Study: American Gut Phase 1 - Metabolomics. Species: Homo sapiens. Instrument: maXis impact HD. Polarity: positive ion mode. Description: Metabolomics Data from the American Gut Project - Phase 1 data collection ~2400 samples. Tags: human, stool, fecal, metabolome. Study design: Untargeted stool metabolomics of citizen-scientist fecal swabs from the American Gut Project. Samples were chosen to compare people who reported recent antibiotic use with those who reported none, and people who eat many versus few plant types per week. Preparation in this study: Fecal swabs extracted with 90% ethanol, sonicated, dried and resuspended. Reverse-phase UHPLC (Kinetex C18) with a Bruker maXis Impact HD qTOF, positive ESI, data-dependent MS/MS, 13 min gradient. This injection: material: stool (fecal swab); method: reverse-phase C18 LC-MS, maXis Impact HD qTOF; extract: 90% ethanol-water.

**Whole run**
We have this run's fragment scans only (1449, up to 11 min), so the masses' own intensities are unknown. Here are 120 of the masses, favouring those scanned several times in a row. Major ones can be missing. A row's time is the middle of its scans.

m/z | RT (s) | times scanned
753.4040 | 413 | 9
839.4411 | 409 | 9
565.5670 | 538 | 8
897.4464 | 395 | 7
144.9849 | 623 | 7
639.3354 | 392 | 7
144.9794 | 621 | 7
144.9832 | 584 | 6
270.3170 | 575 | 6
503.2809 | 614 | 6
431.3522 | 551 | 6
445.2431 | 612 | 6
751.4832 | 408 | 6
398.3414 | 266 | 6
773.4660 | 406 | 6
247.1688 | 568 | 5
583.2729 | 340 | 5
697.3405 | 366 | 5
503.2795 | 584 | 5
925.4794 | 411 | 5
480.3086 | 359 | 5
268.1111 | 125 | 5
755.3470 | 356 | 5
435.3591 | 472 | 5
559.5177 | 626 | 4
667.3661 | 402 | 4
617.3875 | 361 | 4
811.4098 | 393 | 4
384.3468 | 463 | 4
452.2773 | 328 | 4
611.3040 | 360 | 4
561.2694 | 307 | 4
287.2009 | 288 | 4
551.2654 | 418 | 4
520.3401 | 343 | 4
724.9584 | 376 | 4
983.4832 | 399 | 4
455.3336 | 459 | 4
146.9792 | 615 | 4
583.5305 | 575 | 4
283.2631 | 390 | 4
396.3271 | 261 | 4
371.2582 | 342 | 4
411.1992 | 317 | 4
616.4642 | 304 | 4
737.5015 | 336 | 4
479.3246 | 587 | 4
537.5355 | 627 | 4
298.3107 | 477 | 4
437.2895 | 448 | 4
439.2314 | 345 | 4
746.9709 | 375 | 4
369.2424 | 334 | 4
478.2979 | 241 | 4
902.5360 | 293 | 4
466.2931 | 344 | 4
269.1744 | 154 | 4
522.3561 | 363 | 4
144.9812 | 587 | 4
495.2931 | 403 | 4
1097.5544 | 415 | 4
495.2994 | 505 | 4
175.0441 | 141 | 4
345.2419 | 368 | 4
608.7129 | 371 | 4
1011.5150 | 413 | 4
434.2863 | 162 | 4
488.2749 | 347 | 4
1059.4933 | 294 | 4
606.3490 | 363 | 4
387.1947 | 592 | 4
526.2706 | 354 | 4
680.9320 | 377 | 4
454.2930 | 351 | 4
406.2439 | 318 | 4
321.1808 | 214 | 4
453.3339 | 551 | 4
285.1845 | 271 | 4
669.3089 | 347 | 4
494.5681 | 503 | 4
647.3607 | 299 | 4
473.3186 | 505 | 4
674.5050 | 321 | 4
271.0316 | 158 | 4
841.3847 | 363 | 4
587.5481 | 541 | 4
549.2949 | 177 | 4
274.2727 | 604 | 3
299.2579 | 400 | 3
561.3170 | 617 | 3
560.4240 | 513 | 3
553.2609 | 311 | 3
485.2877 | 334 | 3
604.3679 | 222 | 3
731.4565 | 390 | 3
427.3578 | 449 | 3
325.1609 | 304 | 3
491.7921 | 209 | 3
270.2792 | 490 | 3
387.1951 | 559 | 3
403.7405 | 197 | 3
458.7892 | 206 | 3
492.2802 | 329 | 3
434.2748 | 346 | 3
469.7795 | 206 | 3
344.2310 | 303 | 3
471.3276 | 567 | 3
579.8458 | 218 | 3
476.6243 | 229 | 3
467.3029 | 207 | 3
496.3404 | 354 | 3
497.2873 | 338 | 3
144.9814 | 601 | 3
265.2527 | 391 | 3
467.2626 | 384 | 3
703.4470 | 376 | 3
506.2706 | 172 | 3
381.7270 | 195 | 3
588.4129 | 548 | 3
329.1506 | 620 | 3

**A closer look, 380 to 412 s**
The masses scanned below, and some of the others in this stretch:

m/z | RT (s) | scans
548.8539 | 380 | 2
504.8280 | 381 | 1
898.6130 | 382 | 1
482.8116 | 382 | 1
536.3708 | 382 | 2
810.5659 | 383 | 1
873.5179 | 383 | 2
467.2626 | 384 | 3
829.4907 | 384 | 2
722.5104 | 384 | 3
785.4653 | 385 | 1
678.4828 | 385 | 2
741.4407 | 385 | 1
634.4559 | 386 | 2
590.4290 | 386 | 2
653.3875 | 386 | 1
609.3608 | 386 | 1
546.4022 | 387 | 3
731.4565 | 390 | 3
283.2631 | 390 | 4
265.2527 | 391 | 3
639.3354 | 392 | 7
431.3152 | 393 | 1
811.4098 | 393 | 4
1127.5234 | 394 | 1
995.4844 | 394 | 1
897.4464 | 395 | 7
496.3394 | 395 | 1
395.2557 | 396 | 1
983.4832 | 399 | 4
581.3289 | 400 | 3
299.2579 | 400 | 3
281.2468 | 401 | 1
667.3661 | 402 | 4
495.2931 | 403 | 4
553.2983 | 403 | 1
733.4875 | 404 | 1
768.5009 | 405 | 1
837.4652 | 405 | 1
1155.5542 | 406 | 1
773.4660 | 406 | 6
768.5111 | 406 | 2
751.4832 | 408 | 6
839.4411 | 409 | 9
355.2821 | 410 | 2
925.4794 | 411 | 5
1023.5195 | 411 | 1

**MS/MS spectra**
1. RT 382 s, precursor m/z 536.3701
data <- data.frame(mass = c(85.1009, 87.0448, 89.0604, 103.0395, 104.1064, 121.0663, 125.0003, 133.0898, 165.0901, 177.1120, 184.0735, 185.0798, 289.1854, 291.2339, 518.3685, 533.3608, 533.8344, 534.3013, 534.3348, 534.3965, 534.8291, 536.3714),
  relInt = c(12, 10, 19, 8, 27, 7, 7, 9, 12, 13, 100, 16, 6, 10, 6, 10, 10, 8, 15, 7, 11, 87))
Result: LPC 19:1, C27H54NO7P, [M+H]+; lysophosphatidylcholine by its class-specific fragments.
Annotated peaks:
85.1009 = C6H13+
87.0448 = C4H7O2+
103.0395 = C4H7O3+
104.1064 = C5H14NO+
125.0003 = C2H6O4P+
165.0901 = C10H13O2+
184.0735 = C5H15NO4P+
185.0798 = C9H13O4+
536.3714 = precursor

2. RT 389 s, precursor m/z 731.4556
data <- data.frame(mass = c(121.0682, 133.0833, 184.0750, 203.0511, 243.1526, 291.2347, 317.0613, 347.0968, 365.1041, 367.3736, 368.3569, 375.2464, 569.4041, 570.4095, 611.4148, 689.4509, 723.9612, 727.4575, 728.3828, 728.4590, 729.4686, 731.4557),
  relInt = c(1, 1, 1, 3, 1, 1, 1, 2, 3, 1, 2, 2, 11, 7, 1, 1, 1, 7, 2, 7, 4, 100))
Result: Mass differences fit C6H10O5 to 569.4041.

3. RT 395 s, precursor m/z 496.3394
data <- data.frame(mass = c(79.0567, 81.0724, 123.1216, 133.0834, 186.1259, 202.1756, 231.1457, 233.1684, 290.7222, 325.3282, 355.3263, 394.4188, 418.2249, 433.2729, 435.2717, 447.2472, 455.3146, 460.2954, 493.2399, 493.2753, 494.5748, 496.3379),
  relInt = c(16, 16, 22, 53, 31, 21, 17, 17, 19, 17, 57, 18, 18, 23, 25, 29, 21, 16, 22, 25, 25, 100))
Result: Ion formula probably C24H51NO7P+.

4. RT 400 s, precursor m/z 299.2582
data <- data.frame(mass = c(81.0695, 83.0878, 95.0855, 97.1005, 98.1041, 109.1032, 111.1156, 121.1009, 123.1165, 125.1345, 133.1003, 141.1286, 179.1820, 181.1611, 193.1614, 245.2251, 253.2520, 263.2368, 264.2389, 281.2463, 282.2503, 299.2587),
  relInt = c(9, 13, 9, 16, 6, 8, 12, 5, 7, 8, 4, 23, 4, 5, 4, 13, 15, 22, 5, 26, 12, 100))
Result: C18H35O3+; most likely C18H34O3 as [M+H]+. No structure assigned.

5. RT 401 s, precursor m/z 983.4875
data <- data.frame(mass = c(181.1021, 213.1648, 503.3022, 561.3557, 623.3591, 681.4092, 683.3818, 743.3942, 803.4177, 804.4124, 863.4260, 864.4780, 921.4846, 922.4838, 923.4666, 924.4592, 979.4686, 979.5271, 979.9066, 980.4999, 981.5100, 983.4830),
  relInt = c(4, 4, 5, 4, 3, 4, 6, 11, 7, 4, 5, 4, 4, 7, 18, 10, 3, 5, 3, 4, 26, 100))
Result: Ion formula probably C47H76NaO20+. A better scan would help confirm this.
Annotated peaks:
561.3557 = C34H50NaO5+
743.3942 = C39H60NaO12+
803.4177 = C41H64NaO14+
864.4780 = C44H73NaO15+•
921.4846 = C46H74NaO17+ (CH2O3 lost)
922.4838 = C46H75NaO17+•
923.4666 = C47H71O18+
983.4830 = precursor

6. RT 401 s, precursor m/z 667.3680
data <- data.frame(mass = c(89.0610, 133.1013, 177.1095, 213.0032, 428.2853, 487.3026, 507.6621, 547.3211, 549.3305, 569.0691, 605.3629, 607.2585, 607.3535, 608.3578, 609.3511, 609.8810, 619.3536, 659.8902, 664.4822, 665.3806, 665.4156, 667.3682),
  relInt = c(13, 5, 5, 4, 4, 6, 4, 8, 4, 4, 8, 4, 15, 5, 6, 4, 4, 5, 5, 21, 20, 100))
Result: Mass differences fit C6H12O6 to 487.3026. Small ions: 133.1013 C10H13+.

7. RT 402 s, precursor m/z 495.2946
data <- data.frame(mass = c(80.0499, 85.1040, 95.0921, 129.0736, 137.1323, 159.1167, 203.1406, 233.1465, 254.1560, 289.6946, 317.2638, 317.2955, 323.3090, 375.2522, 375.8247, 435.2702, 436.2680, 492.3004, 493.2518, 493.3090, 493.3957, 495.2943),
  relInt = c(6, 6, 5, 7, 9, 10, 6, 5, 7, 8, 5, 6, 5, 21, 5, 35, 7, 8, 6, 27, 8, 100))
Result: Ion formula probably C25H44NaO8+. A better scan would help confirm this.

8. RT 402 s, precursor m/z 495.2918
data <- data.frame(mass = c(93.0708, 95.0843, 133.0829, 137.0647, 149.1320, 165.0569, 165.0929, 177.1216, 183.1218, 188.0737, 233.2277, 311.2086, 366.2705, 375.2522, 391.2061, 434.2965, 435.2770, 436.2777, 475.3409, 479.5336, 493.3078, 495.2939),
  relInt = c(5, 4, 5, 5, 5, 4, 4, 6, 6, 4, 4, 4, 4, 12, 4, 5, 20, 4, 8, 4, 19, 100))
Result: Ion formula probably C25H44NaO8+. A better scan would help confirm this.

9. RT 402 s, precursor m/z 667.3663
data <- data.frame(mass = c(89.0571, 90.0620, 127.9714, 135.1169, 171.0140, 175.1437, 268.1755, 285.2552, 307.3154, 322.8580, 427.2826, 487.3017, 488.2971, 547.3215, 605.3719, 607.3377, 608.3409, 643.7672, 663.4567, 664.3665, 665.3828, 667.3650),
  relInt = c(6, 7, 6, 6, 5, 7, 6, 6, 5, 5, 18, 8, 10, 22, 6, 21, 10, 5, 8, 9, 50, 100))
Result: Mass differences fit C6H12O6 to 487.3017. Small ions: 135.1169 C10H15+.

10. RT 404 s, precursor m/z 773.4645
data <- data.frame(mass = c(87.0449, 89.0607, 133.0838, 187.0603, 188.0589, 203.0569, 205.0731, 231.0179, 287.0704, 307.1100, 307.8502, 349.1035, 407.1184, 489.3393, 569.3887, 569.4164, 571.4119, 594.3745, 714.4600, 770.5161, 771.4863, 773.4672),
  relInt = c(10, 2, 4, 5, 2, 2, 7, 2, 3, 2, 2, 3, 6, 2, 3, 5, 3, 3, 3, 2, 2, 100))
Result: Unassigned.

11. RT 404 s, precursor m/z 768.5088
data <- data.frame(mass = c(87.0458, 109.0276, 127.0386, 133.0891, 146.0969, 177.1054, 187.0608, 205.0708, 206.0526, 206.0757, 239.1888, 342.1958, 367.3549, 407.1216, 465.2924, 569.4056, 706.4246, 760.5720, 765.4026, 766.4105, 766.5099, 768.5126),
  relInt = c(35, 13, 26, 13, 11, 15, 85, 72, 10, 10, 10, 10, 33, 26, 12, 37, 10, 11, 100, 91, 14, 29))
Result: Small ions: 146.0969 C10H12N+.

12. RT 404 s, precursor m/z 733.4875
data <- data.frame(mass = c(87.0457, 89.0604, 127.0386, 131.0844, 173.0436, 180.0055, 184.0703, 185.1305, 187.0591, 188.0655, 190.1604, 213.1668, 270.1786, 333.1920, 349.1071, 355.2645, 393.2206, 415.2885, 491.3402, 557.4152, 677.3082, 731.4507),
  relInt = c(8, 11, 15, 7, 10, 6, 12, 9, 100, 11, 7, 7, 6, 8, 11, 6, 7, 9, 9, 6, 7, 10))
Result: Composition C42H69O10+; not identified further.
Annotated peaks:
127.0386 = C6H7O3+
131.0844 = C10H11+
173.0436 = C7H9O5+
187.0591 = C8H11O5+
333.1920 = C16H29O7+
349.1071 = C21H17O5+
355.2645 = C24H35O2+
393.2206 = C29H29O+

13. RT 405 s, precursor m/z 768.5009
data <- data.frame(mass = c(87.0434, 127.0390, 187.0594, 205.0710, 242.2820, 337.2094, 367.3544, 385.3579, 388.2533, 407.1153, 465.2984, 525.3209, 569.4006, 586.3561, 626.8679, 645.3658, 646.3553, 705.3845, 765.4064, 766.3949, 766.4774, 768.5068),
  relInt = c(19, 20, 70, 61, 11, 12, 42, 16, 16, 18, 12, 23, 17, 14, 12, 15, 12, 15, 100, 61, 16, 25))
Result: Small ions: 127.0390 C6H7O3+, 87.0434 C4H7O2+.

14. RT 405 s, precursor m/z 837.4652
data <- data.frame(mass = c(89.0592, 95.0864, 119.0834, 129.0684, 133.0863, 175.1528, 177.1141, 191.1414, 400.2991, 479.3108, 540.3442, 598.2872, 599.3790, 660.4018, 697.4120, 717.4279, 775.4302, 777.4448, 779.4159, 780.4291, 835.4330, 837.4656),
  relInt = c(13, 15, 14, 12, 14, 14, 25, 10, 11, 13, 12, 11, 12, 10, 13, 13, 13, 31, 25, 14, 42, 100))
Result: Mass differences fit C2H4O2 to 777.4448. Small ions: 133.0863 C6H13O3+, 89.0592 C4H9O2+.

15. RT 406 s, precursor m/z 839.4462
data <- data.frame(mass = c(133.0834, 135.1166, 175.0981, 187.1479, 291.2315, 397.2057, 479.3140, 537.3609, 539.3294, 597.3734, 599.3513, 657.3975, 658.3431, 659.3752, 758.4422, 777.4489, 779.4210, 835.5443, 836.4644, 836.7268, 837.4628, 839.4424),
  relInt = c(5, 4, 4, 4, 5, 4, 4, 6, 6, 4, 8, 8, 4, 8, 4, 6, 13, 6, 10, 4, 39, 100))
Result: Mass differences fit C2H4O2 to 779.4210. Small ions: 135.1166 C10H15+.

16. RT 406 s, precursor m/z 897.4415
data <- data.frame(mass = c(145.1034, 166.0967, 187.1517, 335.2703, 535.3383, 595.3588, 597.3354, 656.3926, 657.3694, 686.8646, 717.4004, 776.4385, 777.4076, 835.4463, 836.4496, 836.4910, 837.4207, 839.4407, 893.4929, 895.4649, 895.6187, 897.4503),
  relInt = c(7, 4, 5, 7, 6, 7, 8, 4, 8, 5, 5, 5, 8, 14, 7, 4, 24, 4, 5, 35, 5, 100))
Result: Mass differences fit C2H4O2 to 837.4207. Small ions: 166.0967 C8H12N3O+.

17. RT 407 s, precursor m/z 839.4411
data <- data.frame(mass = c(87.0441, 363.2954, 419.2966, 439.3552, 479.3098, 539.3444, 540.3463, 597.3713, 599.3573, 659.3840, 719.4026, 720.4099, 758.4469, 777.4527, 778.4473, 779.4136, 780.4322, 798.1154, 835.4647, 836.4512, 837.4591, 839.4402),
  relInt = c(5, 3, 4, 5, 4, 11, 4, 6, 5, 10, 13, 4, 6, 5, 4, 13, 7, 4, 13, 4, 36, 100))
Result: Ion formula probably C41H68NaO16+. A better scan would help confirm this.
Annotated peaks:
87.0441 = C4H7O2+
479.3098 = C29H44NaO4+
539.3444 = C26H51O11+
597.3713 = C34H54NaO7+
599.3573 = C33H52NaO8+
659.3840 = C30H59O15+
719.4026 = C39H59O12+
720.4099 = C39H60O12+•
758.4469 = C39H66O14+•
778.4473 = C40H67NaO13+•
779.4136 = C39H64NaO14+ (C2H4O2 lost)
780.4322 = C41H64O14+•
839.4402 = precursor

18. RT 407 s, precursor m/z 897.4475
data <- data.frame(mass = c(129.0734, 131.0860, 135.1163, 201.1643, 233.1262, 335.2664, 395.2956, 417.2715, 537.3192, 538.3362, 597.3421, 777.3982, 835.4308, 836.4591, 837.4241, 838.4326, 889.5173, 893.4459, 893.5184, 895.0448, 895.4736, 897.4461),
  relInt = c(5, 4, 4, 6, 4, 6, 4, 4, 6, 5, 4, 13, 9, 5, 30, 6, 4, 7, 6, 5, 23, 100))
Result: Mass differences fit C2H4O2 to 837.4241. Small ions: 135.1163 C10H15+, 131.0860 C10H11+.

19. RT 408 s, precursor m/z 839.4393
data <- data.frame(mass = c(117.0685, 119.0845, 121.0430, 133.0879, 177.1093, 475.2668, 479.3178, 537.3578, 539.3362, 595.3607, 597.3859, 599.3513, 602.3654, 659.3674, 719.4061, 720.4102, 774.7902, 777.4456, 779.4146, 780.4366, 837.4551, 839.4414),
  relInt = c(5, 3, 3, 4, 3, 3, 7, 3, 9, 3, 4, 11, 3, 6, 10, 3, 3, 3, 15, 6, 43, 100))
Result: Ion formula probably C41H68NaO16+. A better scan would help confirm this.

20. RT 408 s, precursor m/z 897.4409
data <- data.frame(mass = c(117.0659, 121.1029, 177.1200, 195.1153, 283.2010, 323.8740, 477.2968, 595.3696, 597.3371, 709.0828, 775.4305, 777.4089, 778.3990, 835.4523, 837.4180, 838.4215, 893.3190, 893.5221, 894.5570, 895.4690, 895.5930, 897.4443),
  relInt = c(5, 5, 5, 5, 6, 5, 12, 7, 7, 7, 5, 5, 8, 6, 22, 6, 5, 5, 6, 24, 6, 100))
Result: Ion formula probably C50H66NaO13+. A better scan would help confirm this.

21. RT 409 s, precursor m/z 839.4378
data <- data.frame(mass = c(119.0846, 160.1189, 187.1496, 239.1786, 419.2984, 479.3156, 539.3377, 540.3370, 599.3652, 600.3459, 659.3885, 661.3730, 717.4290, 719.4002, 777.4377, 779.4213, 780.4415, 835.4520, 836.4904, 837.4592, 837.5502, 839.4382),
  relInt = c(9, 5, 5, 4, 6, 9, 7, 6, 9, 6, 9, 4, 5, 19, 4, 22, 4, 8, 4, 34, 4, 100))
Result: Ion formula probably C41H68NaO16+. A better scan would help confirm this.
Annotated peaks:
119.0846 = C9H11+
239.1786 = C18H23+
419.2984 = C22H43O7+
599.3652 = C28H55O13+
717.4290 = C33H65O16+
777.4377 = C40H66NaO13+ (CH2O3 lost)
839.4382 = precursor

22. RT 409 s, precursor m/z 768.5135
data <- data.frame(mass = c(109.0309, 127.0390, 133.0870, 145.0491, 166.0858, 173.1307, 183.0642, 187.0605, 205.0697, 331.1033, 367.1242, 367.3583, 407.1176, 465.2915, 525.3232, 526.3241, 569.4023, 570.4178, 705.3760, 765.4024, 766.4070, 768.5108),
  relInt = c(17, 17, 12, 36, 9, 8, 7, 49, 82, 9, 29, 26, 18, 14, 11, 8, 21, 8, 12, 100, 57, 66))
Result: Small ions: 127.0390 C6H7O3+.

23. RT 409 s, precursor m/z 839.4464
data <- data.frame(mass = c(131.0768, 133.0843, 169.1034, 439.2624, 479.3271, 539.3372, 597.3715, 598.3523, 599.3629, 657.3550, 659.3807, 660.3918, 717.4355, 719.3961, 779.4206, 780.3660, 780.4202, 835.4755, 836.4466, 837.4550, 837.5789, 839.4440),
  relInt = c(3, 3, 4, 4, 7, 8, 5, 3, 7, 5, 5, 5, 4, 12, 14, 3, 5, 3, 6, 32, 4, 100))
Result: Mass differences fit C2H4O2 to 779.4206, C6H12O6 to 659.3807.

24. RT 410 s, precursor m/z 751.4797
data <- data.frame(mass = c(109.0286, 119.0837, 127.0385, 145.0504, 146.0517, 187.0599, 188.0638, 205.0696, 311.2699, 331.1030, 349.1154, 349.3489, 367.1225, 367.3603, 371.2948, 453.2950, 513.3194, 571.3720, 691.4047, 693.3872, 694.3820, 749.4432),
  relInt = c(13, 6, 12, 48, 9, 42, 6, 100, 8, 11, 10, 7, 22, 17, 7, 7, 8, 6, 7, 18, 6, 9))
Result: Small ions: 109.0286 C6H5O2+.

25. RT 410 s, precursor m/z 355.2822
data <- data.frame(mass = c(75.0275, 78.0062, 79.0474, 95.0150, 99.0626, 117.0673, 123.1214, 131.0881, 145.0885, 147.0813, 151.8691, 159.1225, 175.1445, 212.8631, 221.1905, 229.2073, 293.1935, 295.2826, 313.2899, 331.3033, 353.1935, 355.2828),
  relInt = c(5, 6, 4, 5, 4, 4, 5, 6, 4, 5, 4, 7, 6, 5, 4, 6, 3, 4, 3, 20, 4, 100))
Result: Ion formula probably C21H39O4+. A better scan would help confirm this.

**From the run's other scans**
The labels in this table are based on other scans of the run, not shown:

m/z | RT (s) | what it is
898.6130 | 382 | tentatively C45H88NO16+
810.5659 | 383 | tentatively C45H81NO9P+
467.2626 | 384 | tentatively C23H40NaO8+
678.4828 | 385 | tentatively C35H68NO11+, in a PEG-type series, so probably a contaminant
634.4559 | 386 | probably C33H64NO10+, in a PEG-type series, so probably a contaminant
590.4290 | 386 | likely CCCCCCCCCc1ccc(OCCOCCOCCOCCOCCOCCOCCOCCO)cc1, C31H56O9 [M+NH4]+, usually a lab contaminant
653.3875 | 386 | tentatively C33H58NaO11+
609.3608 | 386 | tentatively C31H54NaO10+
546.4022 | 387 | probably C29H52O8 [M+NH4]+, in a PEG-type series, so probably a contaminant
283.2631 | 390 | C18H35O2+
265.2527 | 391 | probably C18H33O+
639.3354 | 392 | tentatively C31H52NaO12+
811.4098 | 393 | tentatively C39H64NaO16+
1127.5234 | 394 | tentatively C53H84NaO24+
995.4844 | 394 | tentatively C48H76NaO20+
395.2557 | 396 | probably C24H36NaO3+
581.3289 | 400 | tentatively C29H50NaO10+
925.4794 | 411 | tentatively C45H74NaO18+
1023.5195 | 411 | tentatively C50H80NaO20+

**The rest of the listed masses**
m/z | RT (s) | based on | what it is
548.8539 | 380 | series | likely an ethoxylated polymer, one of a series with steps of C2H4O
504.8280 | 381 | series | likely an ethoxylated polymer, one of a series with steps of C2H4O
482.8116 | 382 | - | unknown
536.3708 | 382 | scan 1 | LPC 19:1, C27H54NO7P [M+H]+
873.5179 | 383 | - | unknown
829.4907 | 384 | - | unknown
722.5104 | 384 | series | likely an ethoxylated polymer, one of a series with steps of C2H4O
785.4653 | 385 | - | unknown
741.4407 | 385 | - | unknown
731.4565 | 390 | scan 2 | unknown
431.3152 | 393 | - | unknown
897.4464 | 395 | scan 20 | tentatively C50H66NaO13+
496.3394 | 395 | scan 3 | tentatively C24H51NO7P+
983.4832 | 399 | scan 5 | tentatively C47H76NaO20+
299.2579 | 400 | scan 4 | probably C18H34O3 [M+H]+
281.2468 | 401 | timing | probably [M+H-H2O]+ of the molecule that gives 299.2579 (C18H34O3)
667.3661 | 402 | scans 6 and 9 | unknown
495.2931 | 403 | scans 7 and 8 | tentatively C25H44NaO8+
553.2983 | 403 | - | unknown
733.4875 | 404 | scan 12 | C42H69O10+
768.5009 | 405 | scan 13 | unknown
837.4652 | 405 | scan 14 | unknown
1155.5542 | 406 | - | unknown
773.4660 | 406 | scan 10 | unknown
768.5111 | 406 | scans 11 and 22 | unknown
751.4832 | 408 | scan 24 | unknown
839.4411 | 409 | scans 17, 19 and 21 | tentatively C41H68NaO16+
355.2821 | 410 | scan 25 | tentatively C21H39O4+

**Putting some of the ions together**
- At 400 s, 2 masses probably come from one molecule, C18H34O3: 299.2579 [M+H]+ and 281.2468 [M+H-H2O]+.